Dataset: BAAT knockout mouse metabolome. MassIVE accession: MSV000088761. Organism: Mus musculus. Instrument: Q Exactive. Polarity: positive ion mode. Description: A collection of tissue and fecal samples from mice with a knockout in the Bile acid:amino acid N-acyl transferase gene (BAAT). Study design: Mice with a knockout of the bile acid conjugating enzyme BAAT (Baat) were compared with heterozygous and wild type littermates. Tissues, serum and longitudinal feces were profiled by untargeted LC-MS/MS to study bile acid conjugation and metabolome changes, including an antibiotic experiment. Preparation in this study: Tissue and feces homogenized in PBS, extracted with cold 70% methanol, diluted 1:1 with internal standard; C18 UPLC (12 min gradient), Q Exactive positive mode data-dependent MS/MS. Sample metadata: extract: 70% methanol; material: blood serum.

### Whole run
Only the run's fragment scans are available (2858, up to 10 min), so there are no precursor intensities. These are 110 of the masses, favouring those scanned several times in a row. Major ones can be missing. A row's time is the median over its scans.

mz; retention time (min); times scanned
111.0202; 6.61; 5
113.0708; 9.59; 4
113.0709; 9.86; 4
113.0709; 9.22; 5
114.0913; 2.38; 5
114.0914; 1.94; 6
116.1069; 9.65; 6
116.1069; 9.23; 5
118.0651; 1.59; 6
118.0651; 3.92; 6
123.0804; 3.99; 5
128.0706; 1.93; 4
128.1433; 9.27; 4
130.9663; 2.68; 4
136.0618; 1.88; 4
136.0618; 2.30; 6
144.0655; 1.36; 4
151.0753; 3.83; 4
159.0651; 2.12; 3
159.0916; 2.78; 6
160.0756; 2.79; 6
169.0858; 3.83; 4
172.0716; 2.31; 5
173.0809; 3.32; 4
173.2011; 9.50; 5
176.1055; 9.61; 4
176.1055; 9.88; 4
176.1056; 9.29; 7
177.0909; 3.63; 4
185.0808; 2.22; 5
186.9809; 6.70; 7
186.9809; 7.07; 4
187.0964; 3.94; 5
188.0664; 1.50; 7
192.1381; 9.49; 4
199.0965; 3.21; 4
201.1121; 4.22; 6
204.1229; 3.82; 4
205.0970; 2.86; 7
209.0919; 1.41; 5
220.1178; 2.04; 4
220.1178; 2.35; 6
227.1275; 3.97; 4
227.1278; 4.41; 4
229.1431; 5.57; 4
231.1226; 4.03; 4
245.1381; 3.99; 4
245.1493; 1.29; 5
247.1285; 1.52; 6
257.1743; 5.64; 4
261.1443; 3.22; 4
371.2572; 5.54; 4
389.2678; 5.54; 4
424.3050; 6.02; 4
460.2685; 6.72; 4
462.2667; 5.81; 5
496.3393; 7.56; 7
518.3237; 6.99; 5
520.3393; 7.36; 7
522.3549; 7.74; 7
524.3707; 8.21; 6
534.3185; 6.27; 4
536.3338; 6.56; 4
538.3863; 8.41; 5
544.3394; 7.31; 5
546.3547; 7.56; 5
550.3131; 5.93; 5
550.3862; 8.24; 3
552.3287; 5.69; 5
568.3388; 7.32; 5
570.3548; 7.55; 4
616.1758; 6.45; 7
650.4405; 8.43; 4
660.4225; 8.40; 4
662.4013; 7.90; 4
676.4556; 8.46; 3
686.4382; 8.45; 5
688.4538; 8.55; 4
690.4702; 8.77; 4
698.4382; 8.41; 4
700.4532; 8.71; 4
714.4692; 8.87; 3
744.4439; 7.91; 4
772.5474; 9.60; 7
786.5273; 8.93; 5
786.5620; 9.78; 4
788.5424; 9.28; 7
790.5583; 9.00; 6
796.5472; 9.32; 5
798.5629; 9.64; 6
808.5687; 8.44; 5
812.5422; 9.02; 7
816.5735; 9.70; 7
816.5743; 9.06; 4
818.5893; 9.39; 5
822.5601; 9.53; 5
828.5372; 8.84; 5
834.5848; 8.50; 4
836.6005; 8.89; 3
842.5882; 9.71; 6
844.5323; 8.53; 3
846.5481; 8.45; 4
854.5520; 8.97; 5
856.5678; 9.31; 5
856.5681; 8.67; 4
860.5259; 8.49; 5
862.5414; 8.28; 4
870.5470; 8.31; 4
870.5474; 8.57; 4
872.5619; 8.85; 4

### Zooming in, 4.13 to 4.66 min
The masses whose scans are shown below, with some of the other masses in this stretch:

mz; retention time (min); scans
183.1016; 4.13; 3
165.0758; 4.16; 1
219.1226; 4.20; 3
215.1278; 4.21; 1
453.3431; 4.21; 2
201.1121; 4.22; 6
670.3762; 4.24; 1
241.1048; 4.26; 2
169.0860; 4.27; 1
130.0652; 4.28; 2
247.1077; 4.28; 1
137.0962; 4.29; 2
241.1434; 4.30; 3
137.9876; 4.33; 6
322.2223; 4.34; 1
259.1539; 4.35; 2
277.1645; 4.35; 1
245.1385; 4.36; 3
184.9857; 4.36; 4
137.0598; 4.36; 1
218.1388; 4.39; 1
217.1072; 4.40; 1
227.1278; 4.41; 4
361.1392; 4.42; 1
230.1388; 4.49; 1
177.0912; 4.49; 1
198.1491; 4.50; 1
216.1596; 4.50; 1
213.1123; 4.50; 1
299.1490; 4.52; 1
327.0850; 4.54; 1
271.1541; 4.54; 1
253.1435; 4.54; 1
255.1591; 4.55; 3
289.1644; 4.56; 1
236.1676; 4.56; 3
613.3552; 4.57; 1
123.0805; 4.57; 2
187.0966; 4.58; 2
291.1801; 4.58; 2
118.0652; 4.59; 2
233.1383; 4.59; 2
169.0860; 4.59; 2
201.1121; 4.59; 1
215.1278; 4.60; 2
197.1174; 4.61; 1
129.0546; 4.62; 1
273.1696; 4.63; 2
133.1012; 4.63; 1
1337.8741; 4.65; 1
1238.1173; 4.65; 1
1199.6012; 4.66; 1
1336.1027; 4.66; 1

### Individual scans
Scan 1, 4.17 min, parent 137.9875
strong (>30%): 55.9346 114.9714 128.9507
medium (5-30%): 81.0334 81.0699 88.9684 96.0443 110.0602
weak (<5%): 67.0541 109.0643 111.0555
Reads as inorganic or metal-containing ion. (p = 0.80)

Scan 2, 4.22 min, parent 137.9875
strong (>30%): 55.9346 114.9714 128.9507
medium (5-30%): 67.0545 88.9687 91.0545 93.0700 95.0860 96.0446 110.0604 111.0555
Reads as inorganic or metal-containing ion. (p = 0.80)

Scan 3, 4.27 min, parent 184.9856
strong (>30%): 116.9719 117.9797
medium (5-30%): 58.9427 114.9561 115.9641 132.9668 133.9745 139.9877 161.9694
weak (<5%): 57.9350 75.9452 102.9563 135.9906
Reads as inorganic or metal-containing ion. (p = 0.80)

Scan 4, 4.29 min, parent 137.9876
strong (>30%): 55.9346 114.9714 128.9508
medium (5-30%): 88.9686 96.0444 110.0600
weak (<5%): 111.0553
Reads as inorganic or metal-containing ion. (p = 0.80)

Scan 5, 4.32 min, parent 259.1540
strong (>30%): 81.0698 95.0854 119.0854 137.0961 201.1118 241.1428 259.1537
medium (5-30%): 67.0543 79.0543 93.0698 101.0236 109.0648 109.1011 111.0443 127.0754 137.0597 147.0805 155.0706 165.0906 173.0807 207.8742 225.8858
Ion formula C13H23O5+; adduct and structure open. This ion alone may not settle the call. (p = 0.91)

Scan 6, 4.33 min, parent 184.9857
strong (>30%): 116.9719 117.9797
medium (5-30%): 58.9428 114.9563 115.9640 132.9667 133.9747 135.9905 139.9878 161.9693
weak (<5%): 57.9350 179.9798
Reads as inorganic or metal-containing ion. (p = 0.80)

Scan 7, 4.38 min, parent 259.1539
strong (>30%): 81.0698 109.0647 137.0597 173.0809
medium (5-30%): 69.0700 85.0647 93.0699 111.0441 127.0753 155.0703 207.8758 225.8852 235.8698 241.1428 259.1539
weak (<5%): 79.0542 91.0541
Assigned product ions: 173.0809 C8H13O4+, 137.0597 C8H9O2+, 109.0647 C7H9O+. Ion formula C13H23O5+; adduct and structure open. (p = 0.99)

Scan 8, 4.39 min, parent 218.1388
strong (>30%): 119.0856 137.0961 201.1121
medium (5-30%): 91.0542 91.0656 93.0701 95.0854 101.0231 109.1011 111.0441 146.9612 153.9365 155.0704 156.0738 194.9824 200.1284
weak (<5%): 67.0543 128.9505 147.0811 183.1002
Assigned ions: 201.1121 C10H17O4+, 137.0961 C9H13O+, 119.0856 C9H11+, 95.0854 C7H11+. Ion formula C10H20NO4+; adduct and structure open. (p = 1.00)

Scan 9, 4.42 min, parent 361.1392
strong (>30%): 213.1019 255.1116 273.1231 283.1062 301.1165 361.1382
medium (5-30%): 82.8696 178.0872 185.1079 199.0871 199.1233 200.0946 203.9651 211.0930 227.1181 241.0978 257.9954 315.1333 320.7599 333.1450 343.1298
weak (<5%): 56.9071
Assigned ions: 273.1231 C15H17N2O3+, 255.1116 C15H15N2O2+, 213.1019 C13H13N2O+. Likely formula C18H20N2O6 ([M+H]+, ion C18H21N2O6+). (p = 0.95).
Possible structures for C18H20N2O6 [M+H]+ (probability): 0.09 CC1=C(CCC(=O)O)C(=Cc2[nH]c(C=O)c(C)c2CCC(=O)O)NC1=O (in silico) | 0.03 Cc1c(-c2[nH]c(C=O)c(CCC(=O)O)c2C)[nH]c(C=O)c1CCC(=O)O (in silico) | 0.03 Cc1c(C=O)[nH]c(-c2[nH]c(C=O)c(C)c2CCC(=O)O)c1CCC(=O)O (in silico) | 0.85 not listed

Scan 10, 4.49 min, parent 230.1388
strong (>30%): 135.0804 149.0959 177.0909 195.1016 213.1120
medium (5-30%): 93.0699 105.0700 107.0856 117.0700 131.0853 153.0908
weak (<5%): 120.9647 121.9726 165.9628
Peaks explained: 177.0909 C11H13O2+, 135.0804 C9H11O+. Level 3: related to the [M+NH4]+ ion of Isolactarorufin, CC1(C)CC2C(C1)C(C)(O)C13CC1(COC3=O)C2O, with -C4H6 (-54.0470 Da). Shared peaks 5, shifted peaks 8. So [M+NH4]+ of C11H16O4. The scaffold is a hypothesis.

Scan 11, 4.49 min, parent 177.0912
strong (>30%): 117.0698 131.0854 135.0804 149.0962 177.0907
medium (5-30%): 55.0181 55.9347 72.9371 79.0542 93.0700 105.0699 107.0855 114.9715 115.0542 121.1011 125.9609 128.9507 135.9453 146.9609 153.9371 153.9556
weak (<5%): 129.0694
Comes out with scan 10, and together they fit one molecule, C11H16O4, as [M+NH4]+ there and [M+H-2H2O]+ here. The ion is then C11H13O2+.

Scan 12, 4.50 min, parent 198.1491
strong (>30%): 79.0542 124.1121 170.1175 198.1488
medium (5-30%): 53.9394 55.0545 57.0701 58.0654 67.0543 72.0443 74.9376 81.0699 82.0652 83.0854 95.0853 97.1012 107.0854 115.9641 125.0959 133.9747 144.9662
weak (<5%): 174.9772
Fragment formulas: 170.1175 C9H16NO2+, 124.1121 C8H14N+, 107.0854 C8H11+, 82.0652 C5H8N+, 79.0542 C6H7+, 72.0443 C3H6NO+. Ion formula C11H20NO2+; adduct and structure open. (p = 0.96)

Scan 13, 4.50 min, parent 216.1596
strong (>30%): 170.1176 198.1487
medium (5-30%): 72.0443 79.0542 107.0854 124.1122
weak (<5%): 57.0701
Fragments: 198.1487 C11H20NO2+, 170.1176 C9H16NO2+, 124.1122 C8H14N+. Likely formula C11H21NO3 ([M+H]+, ion C11H22NO3+). (p = 0.92).
Possible structures for C11H21NO3 [M+H]+ (probability): 0.08 9-(ethylamino)-9-oxononanoic acid, CCNC(=O)CCCCCCCC(=O)O (in silico) | 0.04 CN(C)C(=O)CCCCCCCC(=O)O (in silico) | 0.88 not listed

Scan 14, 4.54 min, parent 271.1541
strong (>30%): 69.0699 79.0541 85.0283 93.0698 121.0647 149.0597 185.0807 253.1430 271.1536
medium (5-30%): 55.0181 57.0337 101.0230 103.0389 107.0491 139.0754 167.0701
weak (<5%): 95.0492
Fragments: 253.1430 C14H21O4+, 185.0807 C9H13O4+, 149.0597 C9H9O2+, 121.0647 C8H9O+, 85.0283 C4H5O2+, 79.0541 C6H7+. Tentative composition C14H23O5+. (p = 0.89)

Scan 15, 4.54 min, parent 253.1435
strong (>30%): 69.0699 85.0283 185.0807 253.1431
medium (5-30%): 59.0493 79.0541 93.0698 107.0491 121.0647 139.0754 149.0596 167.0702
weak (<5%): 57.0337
Fragments: 185.0807 C9H13O4+, 85.0283 C4H5O2+. Ion formula C14H21O4+; adduct and structure open. (p = 0.99)

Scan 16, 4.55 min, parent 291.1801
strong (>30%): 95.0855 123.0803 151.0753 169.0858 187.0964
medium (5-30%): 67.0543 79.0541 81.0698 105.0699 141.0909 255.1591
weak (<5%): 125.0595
Assigned ions: 187.0964 C9H15O4+, 123.0803 C8H11O+. Likely formula C14H26O6 ([M+H]+, ion C14H27O6+). (p = 0.99)

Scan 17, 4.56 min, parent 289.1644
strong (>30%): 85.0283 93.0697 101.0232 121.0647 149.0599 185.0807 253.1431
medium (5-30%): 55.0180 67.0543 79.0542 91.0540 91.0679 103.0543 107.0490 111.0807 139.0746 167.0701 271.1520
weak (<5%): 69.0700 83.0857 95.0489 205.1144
Fragment formulas: 185.0807 C9H13O4+, 121.0647 C8H9O+. Likely formula C14H24O6 ([M+H]+, ion C14H25O6+). (p = 0.73)

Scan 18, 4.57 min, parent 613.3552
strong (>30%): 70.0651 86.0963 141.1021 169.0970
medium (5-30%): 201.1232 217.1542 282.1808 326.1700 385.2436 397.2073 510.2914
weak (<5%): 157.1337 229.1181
Assigned ions: 169.0970 C8H13N2O2+, 141.1021 C7H13N2O+, 86.0963 C5H12N+, 70.0651 C4H8N+. Likely formula C28H48N6O9 ([M+H]+, ion C28H49N6O9+). (p = 0.99) Class: Polypeptides.

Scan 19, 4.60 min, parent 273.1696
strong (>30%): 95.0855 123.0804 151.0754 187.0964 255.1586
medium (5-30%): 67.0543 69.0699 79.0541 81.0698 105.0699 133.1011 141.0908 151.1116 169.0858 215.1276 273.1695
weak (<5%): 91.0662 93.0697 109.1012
Elutes with scan 16, and together they fit one molecule, C14H26O6, as [M+H]+ there and [M+H-H2O]+ here. The ion is then C14H25O5+.

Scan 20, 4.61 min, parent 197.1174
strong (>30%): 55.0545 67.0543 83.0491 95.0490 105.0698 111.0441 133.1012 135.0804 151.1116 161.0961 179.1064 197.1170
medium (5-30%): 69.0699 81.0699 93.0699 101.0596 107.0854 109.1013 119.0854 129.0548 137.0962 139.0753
Fragment formulas: 179.1064 C11H15O2+, 151.1116 C10H15O+, 133.1012 C10H13+, 67.0543 C5H7+. Ion formula C11H17O3+; adduct and structure open. (p = 0.99)

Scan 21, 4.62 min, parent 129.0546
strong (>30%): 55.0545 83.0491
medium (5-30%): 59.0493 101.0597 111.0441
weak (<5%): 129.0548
Assigned product ions: 101.0597 C5H9O2+, 83.0491 C5H7O+, 55.0545 C4H7+. Ion formula C6H9O3+; adduct and structure open. (p = 1.00) Class: Lactones. Possibly formed in the source.

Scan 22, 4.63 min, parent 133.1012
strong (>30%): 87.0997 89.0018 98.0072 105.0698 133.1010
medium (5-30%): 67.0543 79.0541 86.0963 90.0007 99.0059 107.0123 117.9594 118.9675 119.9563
Precursor loses C2H4 to 105.0698. Low-mass fragments fit 105.0698 C8H9+, 79.0541 C6H7+, 67.0543 C5H7+. No formula scored well. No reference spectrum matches.

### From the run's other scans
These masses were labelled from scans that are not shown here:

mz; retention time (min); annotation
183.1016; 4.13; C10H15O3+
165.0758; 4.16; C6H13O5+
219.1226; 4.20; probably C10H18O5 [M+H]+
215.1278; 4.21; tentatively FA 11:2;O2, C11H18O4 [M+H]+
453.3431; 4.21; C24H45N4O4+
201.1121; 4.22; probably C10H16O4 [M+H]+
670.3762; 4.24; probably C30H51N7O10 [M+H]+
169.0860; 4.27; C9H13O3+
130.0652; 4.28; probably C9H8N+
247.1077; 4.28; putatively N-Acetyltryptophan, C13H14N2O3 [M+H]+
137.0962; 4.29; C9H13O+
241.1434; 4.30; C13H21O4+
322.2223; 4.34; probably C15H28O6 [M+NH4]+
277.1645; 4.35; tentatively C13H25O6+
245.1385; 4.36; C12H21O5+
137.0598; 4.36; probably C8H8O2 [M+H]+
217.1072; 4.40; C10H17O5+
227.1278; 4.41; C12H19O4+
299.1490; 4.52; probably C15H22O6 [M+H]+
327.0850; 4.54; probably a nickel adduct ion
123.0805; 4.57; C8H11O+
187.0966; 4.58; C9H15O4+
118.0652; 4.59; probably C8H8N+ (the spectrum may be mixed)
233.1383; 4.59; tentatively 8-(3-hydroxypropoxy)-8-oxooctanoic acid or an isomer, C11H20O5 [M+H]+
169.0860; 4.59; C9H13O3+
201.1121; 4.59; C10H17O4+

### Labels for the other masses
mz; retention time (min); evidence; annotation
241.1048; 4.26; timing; probably [M+Na]+ of the molecule that gives 219.1226 (C10H18O5)
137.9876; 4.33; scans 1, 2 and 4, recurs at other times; probably an inorganic or metal-containing ion (perhaps background, or a peak's tail)
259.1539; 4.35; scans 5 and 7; probably C13H23O5+
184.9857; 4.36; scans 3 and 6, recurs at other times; probably an inorganic or metal-containing ion (perhaps background, or a peak's tail)
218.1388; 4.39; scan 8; C10H20NO4+
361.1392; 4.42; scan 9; probably C18H20N2O6 [M+H]+
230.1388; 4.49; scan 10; probably C11H16O4 [M+NH4]+
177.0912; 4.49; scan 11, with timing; probably [M+H-2H2O]+ of the molecule that gives 230.1388 (C11H16O4)
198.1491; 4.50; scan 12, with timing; probably [M+H-H2O]+ of the molecule that gives 216.1596 (C11H21NO3)
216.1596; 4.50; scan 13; probably C11H21NO3 [M+H]+
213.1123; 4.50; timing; probably [M+H]+ of the molecule that gives 230.1388 (C11H16O4)
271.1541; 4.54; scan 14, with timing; probably [M+H-H2O]+ of the molecule that gives 289.1644 (C14H24O6)
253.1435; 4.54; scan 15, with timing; probably [M+H-2H2O]+ of the molecule that gives 289.1644 (C14H24O6)
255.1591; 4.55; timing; probably [M+H-2H2O]+ of the molecule that gives 291.1801 (C14H26O6)
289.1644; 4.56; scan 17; probably C14H24O6 [M+H]+
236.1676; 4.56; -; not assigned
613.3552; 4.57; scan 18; probably C28H48N6O9 [M+H]+
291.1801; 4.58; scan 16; probably C14H26O6 [M+H]+
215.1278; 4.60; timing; probably [M+H-H2O]+ of the molecule that gives 233.1383 (tentatively 8-(3-hydroxypropoxy)-8-oxooctanoic acid or an isomer)
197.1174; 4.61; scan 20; C11H17O3+
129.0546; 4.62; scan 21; C6H9O3+
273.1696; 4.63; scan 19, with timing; probably [M+H-H2O]+ of the molecule that gives 291.1801 (C14H26O6)
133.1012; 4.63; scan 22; not assigned
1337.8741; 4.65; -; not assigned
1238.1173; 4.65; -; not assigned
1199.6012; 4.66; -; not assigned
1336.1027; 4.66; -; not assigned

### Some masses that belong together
- At 4.20 min, 2 masses probably come from one molecule, C10H18O5: 219.1226 [M+H]+ and 241.1048 [M+Na]+.
- At 4.49 min, 3 masses probably come from one molecule, C11H16O4: 230.1388 [M+NH4]+, 213.1123 [M+H]+ and 177.0912 [M+H-2H2O]+.
- At 4.50 min, 2 masses probably come from one molecule, C11H21NO3: 216.1596 [M+H]+ and 198.1491 [M+H-H2O]+.
- At 4.56 min, 3 masses probably come from one molecule, C14H24O6: 289.1644 [M+H]+, 271.1541 [M+H-H2O]+ and 253.1435 [M+H-2H2O]+.
- At 4.58 min, 3 masses probably come from one molecule, C14H26O6: 291.1801 [M+H]+, 273.1696 [M+H-H2O]+ and 255.1591 [M+H-2H2O]+.
- At 4.59 min, 2 masses probably come from one molecule, tentatively 8-(3-hydroxypropoxy)-8-oxooctanoic acid or an isomer (C11H20O5): 233.1383 [M+H]+ and 215.1278 [M+H-H2O]+.